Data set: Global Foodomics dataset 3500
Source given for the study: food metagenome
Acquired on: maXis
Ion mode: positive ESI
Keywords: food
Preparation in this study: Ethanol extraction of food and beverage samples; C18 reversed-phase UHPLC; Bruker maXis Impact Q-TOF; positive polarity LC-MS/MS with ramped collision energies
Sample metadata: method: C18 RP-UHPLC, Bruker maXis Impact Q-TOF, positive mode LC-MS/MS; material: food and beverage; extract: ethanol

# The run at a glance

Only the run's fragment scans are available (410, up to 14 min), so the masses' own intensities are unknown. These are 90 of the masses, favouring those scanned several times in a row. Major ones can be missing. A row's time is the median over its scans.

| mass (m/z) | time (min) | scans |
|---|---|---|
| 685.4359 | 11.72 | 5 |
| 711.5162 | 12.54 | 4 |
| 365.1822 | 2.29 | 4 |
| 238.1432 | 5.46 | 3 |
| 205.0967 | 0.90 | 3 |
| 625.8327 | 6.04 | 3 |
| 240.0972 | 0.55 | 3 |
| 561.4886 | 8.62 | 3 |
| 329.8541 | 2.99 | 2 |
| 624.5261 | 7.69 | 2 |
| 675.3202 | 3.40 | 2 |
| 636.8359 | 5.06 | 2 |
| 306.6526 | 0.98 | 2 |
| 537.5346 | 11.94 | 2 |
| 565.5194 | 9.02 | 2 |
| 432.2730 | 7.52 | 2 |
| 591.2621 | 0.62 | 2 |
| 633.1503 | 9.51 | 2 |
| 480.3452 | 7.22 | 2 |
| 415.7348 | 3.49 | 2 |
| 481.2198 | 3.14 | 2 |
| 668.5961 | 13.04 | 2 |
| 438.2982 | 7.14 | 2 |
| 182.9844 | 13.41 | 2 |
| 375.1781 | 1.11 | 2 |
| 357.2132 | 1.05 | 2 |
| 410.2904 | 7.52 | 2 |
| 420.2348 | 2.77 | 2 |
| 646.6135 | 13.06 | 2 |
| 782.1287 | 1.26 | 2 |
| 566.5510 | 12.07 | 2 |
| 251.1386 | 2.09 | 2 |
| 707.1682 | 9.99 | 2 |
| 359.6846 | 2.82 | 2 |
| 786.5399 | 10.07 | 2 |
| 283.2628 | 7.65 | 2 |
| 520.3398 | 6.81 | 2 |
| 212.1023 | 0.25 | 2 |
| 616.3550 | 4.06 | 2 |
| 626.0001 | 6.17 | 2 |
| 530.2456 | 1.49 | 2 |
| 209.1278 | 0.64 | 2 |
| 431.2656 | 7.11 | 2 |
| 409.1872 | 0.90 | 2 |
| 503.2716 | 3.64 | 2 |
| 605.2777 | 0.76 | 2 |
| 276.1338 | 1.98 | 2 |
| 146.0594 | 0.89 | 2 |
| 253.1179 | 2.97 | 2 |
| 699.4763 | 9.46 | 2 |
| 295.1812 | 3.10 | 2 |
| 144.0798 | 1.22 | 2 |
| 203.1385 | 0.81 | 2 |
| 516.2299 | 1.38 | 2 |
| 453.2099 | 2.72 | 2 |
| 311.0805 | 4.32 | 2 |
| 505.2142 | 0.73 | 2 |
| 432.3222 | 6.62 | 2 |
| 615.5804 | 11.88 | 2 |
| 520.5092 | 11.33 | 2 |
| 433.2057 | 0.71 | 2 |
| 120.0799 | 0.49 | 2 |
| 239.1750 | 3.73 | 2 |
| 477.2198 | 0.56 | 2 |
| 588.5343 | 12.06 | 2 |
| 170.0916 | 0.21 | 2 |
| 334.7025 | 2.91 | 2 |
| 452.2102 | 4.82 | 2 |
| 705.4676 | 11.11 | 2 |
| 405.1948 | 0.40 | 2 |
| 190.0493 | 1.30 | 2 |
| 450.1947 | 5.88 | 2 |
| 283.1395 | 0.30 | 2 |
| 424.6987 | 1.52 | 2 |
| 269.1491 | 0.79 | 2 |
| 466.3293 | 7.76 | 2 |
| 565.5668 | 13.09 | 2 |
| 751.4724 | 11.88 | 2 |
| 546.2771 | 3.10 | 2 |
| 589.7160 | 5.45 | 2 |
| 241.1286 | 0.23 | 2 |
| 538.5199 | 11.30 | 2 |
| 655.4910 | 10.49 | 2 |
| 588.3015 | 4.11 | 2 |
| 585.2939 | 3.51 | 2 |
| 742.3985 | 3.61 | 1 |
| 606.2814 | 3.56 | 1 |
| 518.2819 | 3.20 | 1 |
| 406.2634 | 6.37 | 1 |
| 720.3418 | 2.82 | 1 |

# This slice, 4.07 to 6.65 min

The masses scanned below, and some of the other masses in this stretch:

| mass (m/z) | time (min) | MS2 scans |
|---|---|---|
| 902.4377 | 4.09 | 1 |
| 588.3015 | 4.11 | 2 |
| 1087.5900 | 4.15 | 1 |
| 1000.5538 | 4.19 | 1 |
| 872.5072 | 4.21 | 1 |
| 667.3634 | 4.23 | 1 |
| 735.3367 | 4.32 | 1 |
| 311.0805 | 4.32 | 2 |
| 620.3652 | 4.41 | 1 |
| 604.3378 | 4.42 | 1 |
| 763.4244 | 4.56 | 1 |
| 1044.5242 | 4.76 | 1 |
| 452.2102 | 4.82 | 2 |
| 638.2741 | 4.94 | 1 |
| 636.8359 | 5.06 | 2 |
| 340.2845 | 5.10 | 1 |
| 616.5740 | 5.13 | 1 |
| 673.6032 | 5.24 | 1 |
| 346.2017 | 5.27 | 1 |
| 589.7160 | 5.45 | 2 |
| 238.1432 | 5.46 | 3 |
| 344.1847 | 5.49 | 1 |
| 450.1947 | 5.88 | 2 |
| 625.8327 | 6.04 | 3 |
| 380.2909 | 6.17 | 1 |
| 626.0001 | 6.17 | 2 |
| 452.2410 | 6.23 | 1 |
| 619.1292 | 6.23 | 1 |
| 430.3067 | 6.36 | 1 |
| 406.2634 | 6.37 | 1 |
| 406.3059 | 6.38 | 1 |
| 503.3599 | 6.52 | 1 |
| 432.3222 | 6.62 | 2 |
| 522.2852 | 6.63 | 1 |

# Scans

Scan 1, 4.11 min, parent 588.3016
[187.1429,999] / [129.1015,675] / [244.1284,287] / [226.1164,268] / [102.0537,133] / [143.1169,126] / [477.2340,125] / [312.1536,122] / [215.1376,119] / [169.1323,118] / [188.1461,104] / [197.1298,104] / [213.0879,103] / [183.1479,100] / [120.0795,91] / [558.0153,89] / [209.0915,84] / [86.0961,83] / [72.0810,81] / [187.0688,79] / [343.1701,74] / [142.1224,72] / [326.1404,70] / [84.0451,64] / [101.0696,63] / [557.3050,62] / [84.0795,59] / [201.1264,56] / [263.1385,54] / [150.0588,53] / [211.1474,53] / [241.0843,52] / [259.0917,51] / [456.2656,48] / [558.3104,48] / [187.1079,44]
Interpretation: Low-mass fragments fit 142.1224 C8H16NO+, 86.0961 C5H12N+, 72.0810 C4H10N+.

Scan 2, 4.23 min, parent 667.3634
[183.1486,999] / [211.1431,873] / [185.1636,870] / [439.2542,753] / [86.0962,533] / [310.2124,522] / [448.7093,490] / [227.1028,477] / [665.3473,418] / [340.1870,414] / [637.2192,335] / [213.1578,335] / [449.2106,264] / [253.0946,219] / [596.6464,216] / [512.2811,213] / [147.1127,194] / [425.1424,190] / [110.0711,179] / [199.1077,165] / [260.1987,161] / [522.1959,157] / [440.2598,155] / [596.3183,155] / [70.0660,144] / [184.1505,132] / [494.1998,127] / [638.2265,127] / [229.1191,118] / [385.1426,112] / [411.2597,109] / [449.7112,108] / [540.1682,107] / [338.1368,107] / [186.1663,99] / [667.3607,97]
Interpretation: Low-mass fragments fit 147.1127 C6H15N2O2+, 86.0962 C5H12N+.

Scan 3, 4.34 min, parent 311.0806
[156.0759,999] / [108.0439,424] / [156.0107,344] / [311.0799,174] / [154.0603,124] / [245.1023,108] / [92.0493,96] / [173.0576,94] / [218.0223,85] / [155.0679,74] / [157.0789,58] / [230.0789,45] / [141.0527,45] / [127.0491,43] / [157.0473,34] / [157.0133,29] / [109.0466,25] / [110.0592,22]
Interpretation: Likely Sulfadimethoxine, COc1cc(NS(=O)(=O)c2ccc(N)cc2)nc(OC)n1 (C12H14N4O4S, [M+H]+). Class: Benzene and substituted derivatives.
Annotated peaks:
  92.0493: C6H6N+ (piece *c1ccc(N)cc1)
  108.0439: C6H6NO+
  127.0491: C5H7N2O2+ loss of C7H8N2O2S
  154.0603: C6H8N3O2+ (piece *Nc1cc(OC)nc(OC)n1)
  156.0107: C6H6NO2S+ (piece *S(=O)(=O)c1ccc(N)cc1)
  156.0759: C6H10N3O2+ (piece *Nc1cc(OC)nc(OC)n1)
  218.0223: C6H8N3O4S+ (piece *S(=O)(=O)Nc1cc(OC)nc(OC)n1)
  245.1023: C12H13N4O2+ loss of H2O2S
  311.0799: precursor
Possible structures for C12H14N4O4S [M+H]+ (probability):
  Sulfadimethoxine, COc1cc(NS(=O)(=O)c2ccc(N)cc2)nc(OC)n1 79%
  sulphamoprine, COc1cc(OC)nc(NS(=O)(=O)c2ccc(N)cc2)n1 9%
  Sulfadoxine, COc1ncnc(NS(=O)(=O)c2ccc(N)cc2)c1OC 5%
  none of these 7%

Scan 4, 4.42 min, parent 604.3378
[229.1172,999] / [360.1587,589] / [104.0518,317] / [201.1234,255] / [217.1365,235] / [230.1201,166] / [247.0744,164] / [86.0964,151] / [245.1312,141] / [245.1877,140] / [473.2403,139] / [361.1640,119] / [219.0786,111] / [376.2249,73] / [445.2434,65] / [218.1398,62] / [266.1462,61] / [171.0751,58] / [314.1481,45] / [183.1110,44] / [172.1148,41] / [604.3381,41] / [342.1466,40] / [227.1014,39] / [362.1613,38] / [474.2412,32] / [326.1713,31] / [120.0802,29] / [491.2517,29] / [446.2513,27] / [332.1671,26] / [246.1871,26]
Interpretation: Likely formula C27H49N5O8S ([M+H]+, ion C27H50N5O8S+).
Annotated peaks:
  86.0964: C5H12N+
  104.0518: C4H10NS+
  171.0751: C7H11N2O3+
  172.1148: C9H18NS+
  201.1234: C9H17N2O3+
  217.1365: C10H21N2OS+
  229.1172: C10H17N2O4+
  245.1877: C15H23N3+•
  473.2403: C21H37N4O6S+ loss of C6H13NO2
  604.3381: precursor

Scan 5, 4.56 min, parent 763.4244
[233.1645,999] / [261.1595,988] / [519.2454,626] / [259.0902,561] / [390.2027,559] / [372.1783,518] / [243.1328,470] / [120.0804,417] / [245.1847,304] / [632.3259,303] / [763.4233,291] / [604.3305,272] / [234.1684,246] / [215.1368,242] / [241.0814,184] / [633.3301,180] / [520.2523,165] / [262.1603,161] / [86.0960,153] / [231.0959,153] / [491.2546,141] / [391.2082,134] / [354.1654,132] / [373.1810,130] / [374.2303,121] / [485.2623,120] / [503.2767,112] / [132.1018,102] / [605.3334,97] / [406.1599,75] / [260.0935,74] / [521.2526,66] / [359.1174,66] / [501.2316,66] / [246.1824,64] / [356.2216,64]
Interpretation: Likely formula C37H58N6O11 ([M+H]+, ion C37H59N6O11+). Class: Carboxylic acids and derivatives.
Annotated peaks:
  86.0960: C5H12N+
  120.0804: C8H10N+
  132.1018: C6H14NO2+
  231.0959: C9H15N2O5+
  233.1645: C14H21N2O+
  243.1328: C11H19N2O4+
  245.1847: C12H25N2O3+
  259.0902: C8H13N5O5+•
  261.1595: C15H21N2O2+
  354.1654: C16H24N3O6+
  356.2216: C22H30NO3+
  372.1783: C21H26NO5+
  374.2303: C22H32NO4+
  406.1599: C19H24N3O7+
  485.2623: C27H37N2O6+
  491.2546: C20H37N5O9+•
  520.2523: C27H38NO9+
  604.3305: C30H46N5O8+ loss of C7H13NO3
  632.3259: C31H46N5O9+ loss of C6H13NO2
  763.4233: precursor

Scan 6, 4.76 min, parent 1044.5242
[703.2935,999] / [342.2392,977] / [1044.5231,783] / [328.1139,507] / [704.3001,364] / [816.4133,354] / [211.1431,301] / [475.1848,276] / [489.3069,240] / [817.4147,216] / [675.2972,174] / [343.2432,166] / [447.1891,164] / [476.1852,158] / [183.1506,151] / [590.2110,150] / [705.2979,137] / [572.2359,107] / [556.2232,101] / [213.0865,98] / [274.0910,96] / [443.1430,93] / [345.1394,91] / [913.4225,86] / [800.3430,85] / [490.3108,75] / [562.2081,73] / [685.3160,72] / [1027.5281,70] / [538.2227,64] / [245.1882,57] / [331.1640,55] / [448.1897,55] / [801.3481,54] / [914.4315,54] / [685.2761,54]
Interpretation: Ion formula probably C49H74N9O16+.
Annotated peaks:
  211.1431: C11H19N2O2+
  213.0865: C9H13N2O4+
  245.1882: C17H25O+
  274.0910: C11H16NO7+
  342.2392: C18H28N7+
  801.3481: C34H53N6O16+
  913.4225: C43H61N8O14+ loss of C6H13NO2
  1044.5231: precursor

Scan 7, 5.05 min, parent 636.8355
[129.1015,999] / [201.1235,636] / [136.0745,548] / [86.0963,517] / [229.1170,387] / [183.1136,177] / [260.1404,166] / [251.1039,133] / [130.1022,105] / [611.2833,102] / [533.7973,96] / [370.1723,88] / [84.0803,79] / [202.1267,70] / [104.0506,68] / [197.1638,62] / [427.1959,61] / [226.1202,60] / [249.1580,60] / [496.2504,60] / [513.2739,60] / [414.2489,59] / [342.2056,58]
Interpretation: Low-mass fragments fit 129.1015 C6H13N2O+, 86.0963 C5H12N+, 84.0803 C5H10N+.

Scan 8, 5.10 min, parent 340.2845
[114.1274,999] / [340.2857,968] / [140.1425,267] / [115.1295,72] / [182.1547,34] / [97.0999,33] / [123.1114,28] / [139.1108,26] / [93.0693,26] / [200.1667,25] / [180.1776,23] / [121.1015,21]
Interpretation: Ranked ion formulas (unconfirmed): C20H38NO3+, score 0.83. The first would be C20H37NO3 as [M+H]+. If C20H38NO3+: fragments: 140.1425 C9H18N+, 114.1274 C7H16N+.

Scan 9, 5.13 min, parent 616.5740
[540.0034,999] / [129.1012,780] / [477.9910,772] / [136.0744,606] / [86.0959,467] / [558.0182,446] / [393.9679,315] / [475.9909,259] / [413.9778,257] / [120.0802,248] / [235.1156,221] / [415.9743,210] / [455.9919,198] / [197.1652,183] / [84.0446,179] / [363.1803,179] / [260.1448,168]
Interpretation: Low-mass fragments fit 120.0802 C8H10N+, 86.0959 C5H12N+, 84.0446 C4H6NO+.

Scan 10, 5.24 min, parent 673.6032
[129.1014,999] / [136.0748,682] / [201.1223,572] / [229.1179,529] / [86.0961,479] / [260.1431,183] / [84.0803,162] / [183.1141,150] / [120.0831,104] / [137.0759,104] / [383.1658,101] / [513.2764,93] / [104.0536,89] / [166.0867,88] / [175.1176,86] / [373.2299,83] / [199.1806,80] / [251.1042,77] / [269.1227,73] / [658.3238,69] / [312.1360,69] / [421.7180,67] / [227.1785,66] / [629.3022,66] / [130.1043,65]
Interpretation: Low-mass fragments fit 86.0961 C5H12N+, 84.0803 C5H10N+.

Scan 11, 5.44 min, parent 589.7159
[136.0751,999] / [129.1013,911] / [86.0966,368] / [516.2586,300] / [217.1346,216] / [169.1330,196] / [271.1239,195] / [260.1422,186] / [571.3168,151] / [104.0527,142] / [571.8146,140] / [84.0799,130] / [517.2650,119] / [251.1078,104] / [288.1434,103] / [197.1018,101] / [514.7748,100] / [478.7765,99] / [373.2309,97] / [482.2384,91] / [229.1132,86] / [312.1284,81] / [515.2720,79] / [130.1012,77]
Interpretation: Low-mass fragments fit 169.1330 C9H17N2O+, 136.0751 C8H10NO+, 86.0966 C5H12N+, 84.0799 C5H10N+.

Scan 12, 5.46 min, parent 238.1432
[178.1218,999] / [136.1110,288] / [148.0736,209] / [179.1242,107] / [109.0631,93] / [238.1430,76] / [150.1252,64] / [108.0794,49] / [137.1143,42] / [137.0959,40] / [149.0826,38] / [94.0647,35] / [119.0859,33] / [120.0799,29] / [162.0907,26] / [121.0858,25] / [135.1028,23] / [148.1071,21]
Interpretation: Likely formula C13H19NO3 ([M+H]+, ion C13H20NO3+).
Annotated peaks:
  108.0794: C7H10N+ loss of C6H10O3
  136.1110: C9H14N+ loss of C4H6O3
  137.0959: C9H13O+ loss of C4H7NO2
  178.1218: C11H16NO+ loss of C2H4O2
  238.1430: precursor

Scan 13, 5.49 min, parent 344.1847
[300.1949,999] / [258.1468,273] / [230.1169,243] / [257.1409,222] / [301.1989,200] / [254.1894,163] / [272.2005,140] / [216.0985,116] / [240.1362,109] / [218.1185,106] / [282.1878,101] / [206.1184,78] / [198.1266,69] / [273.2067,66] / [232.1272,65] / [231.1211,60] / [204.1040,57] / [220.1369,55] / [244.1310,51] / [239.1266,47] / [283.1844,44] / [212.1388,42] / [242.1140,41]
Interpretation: Losses from the precursor: CO2 to 300.1949. Ranked ion formulas (unconfirmed): C20H26NO4+, score 0.53. If C20H26NO4+: fragments: 300.1949 C19H26NO2+, 272.2005 C18H26NO+, 258.1468 C16H20NO2+, 254.1894 C18H24N+, 239.1266 C13H19O4+, 230.1169 C14H16NO2+, 198.1266 C14H16N+.

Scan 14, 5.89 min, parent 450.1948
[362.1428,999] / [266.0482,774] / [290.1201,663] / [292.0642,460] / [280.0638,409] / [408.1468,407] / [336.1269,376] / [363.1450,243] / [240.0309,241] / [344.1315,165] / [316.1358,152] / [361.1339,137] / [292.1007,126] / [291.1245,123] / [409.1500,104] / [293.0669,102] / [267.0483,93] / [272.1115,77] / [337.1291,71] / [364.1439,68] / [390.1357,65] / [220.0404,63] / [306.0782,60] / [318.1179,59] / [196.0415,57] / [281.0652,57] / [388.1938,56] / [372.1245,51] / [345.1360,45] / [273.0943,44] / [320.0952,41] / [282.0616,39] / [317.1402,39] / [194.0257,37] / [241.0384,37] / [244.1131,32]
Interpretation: Ion formula probably C23H32NO6S+.
Annotated peaks:
  196.0415: C9H10NO2S+
  240.0309: C10H10NO4S+
  266.0482: C12H12NO4S+ loss of C11H20O2
  272.1115: C12H18NO6+ loss of C11H14S
  273.0943: C16H17O2S+ loss of C7H15NO4
  280.0638: C13H14NO4S+ loss of C10H18O2
  290.1201: C16H20NO2S+ loss of C7H12O4
  306.0782: C15H16NO4S+ loss of C8H16O2
  316.1358: C18H22NO2S+ loss of C5H10O4
  320.0952: C16H18NO4S+ loss of C7H14O2
  344.1315: C19H22NO3S+ loss of C4H10O3
  361.1339: C19H23NO4S+•
  372.1245: C20H22NO4S+
  388.1938: C22H30NO3S+ loss of CH2O3
  390.1357: C20H24NO5S+ loss of C3H8O
  408.1468: C20H26NO6S+ loss of C3H6

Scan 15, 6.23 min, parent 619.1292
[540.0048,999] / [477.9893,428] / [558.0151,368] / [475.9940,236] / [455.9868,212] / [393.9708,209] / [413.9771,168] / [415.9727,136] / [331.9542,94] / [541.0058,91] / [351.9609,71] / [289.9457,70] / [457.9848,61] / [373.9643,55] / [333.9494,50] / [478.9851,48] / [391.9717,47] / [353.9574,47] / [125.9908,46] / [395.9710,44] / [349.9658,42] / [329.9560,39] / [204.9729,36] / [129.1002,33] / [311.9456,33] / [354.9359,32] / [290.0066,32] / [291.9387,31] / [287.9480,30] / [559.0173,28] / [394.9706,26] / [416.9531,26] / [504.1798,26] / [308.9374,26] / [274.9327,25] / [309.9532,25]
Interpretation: Reads as inorganic or metal-containing ion.

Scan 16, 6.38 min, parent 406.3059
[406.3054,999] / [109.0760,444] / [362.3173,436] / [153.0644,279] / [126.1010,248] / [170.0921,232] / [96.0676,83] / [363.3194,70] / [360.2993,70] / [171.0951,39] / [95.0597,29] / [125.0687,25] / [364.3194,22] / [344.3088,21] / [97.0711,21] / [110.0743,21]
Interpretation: Losses from the precursor: CH2O2 to 360.2993. Low-mass fragments fit 109.0760 C6H9N2+, 95.0597 C5H7N2+.

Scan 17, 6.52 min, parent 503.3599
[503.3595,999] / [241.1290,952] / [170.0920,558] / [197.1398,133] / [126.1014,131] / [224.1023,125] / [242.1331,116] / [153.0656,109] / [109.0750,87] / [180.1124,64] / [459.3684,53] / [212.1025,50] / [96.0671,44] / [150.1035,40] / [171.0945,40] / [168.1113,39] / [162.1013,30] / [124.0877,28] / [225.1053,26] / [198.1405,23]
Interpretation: Likely formula C28H46N4O4 ([M+H]+, ion C28H47N4O4+).
Annotated peaks:
  109.0750: C6H9N2+
  126.1014: C6H12N3+
  153.0656: C7H9N2O2+
  170.0920: C7H12N3O2+
  180.1124: C9H14N3O+
  197.1398: C9H17N4O+
  212.1025: C9H14N3O3+
  224.1023: C10H14N3O3+
  241.1290: C10H17N4O3+
  459.3684: C27H47N4O2+ loss of CO2
  503.3595: precursor
Possible structures for C28H46N4O4 [M+H]+ (probability):
  CCCCCC=CCC=CCCCCCCCC(=O)NCCC(=O)NC(Cc1cncn1C)C(=O)O (in silico) 22%
  none of these 78%

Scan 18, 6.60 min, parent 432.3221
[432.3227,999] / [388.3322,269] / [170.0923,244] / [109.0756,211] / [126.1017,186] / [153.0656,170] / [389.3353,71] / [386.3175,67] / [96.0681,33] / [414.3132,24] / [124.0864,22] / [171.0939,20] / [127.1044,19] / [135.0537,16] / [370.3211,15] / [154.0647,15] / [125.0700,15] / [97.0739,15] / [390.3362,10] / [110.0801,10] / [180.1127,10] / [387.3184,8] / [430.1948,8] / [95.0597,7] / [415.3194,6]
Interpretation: Likely formula C25H41N3O3 ([M+H]+, ion C25H42N3O3+). Class: Carboxylic acids and derivatives.
Annotated peaks:
  109.0756: C6H9N2+
  124.0864: C6H10N3+
  125.0700: C6H9N2O+
  126.1017: C6H12N3+
  153.0656: C7H9N2O2+
  154.0647: C11H8N+
  170.0923: C7H12N3O2+
  370.3211: C24H40N3+ loss of CH2O3
  388.3322: C24H42N3O+ loss of CO2
  432.3227: precursor

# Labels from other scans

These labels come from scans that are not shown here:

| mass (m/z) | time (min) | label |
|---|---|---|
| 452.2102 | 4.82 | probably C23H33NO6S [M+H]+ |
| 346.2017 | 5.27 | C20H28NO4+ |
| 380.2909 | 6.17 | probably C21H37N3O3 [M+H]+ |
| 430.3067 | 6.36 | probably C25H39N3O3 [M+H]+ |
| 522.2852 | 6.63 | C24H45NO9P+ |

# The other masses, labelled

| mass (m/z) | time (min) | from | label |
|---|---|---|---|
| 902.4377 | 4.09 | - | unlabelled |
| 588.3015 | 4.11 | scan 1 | unlabelled |
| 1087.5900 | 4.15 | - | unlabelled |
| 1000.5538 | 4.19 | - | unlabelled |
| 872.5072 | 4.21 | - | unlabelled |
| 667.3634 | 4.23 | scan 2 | unlabelled |
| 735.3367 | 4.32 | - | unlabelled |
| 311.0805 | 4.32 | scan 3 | likely Sulfadimethoxine, C12H14N4O4S [M+H]+, often an added standard |
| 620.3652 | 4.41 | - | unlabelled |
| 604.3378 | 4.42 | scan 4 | probably C27H49N5O8S [M+H]+ |
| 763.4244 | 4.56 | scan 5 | probably C37H58N6O11 [M+H]+ |
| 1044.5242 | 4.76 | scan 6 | tentatively C49H74N9O16+ |
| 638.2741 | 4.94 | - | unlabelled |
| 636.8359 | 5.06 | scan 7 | unlabelled |
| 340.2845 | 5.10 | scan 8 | unlabelled |
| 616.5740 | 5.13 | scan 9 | unlabelled |
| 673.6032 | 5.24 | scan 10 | unlabelled |
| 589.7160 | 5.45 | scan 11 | unlabelled |
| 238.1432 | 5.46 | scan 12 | probably C13H19NO3 [M+H]+ |
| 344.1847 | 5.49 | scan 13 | unlabelled |
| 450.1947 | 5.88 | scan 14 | tentatively C23H32NO6S+ |
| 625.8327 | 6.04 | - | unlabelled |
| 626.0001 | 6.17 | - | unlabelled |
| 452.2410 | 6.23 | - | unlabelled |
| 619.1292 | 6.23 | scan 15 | probably an inorganic or metal-containing ion |
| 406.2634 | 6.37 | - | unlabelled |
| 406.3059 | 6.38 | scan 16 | unlabelled |
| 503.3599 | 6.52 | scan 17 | probably C28H46N4O4 [M+H]+ |
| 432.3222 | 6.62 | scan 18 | probably C25H41N3O3 [M+H]+ |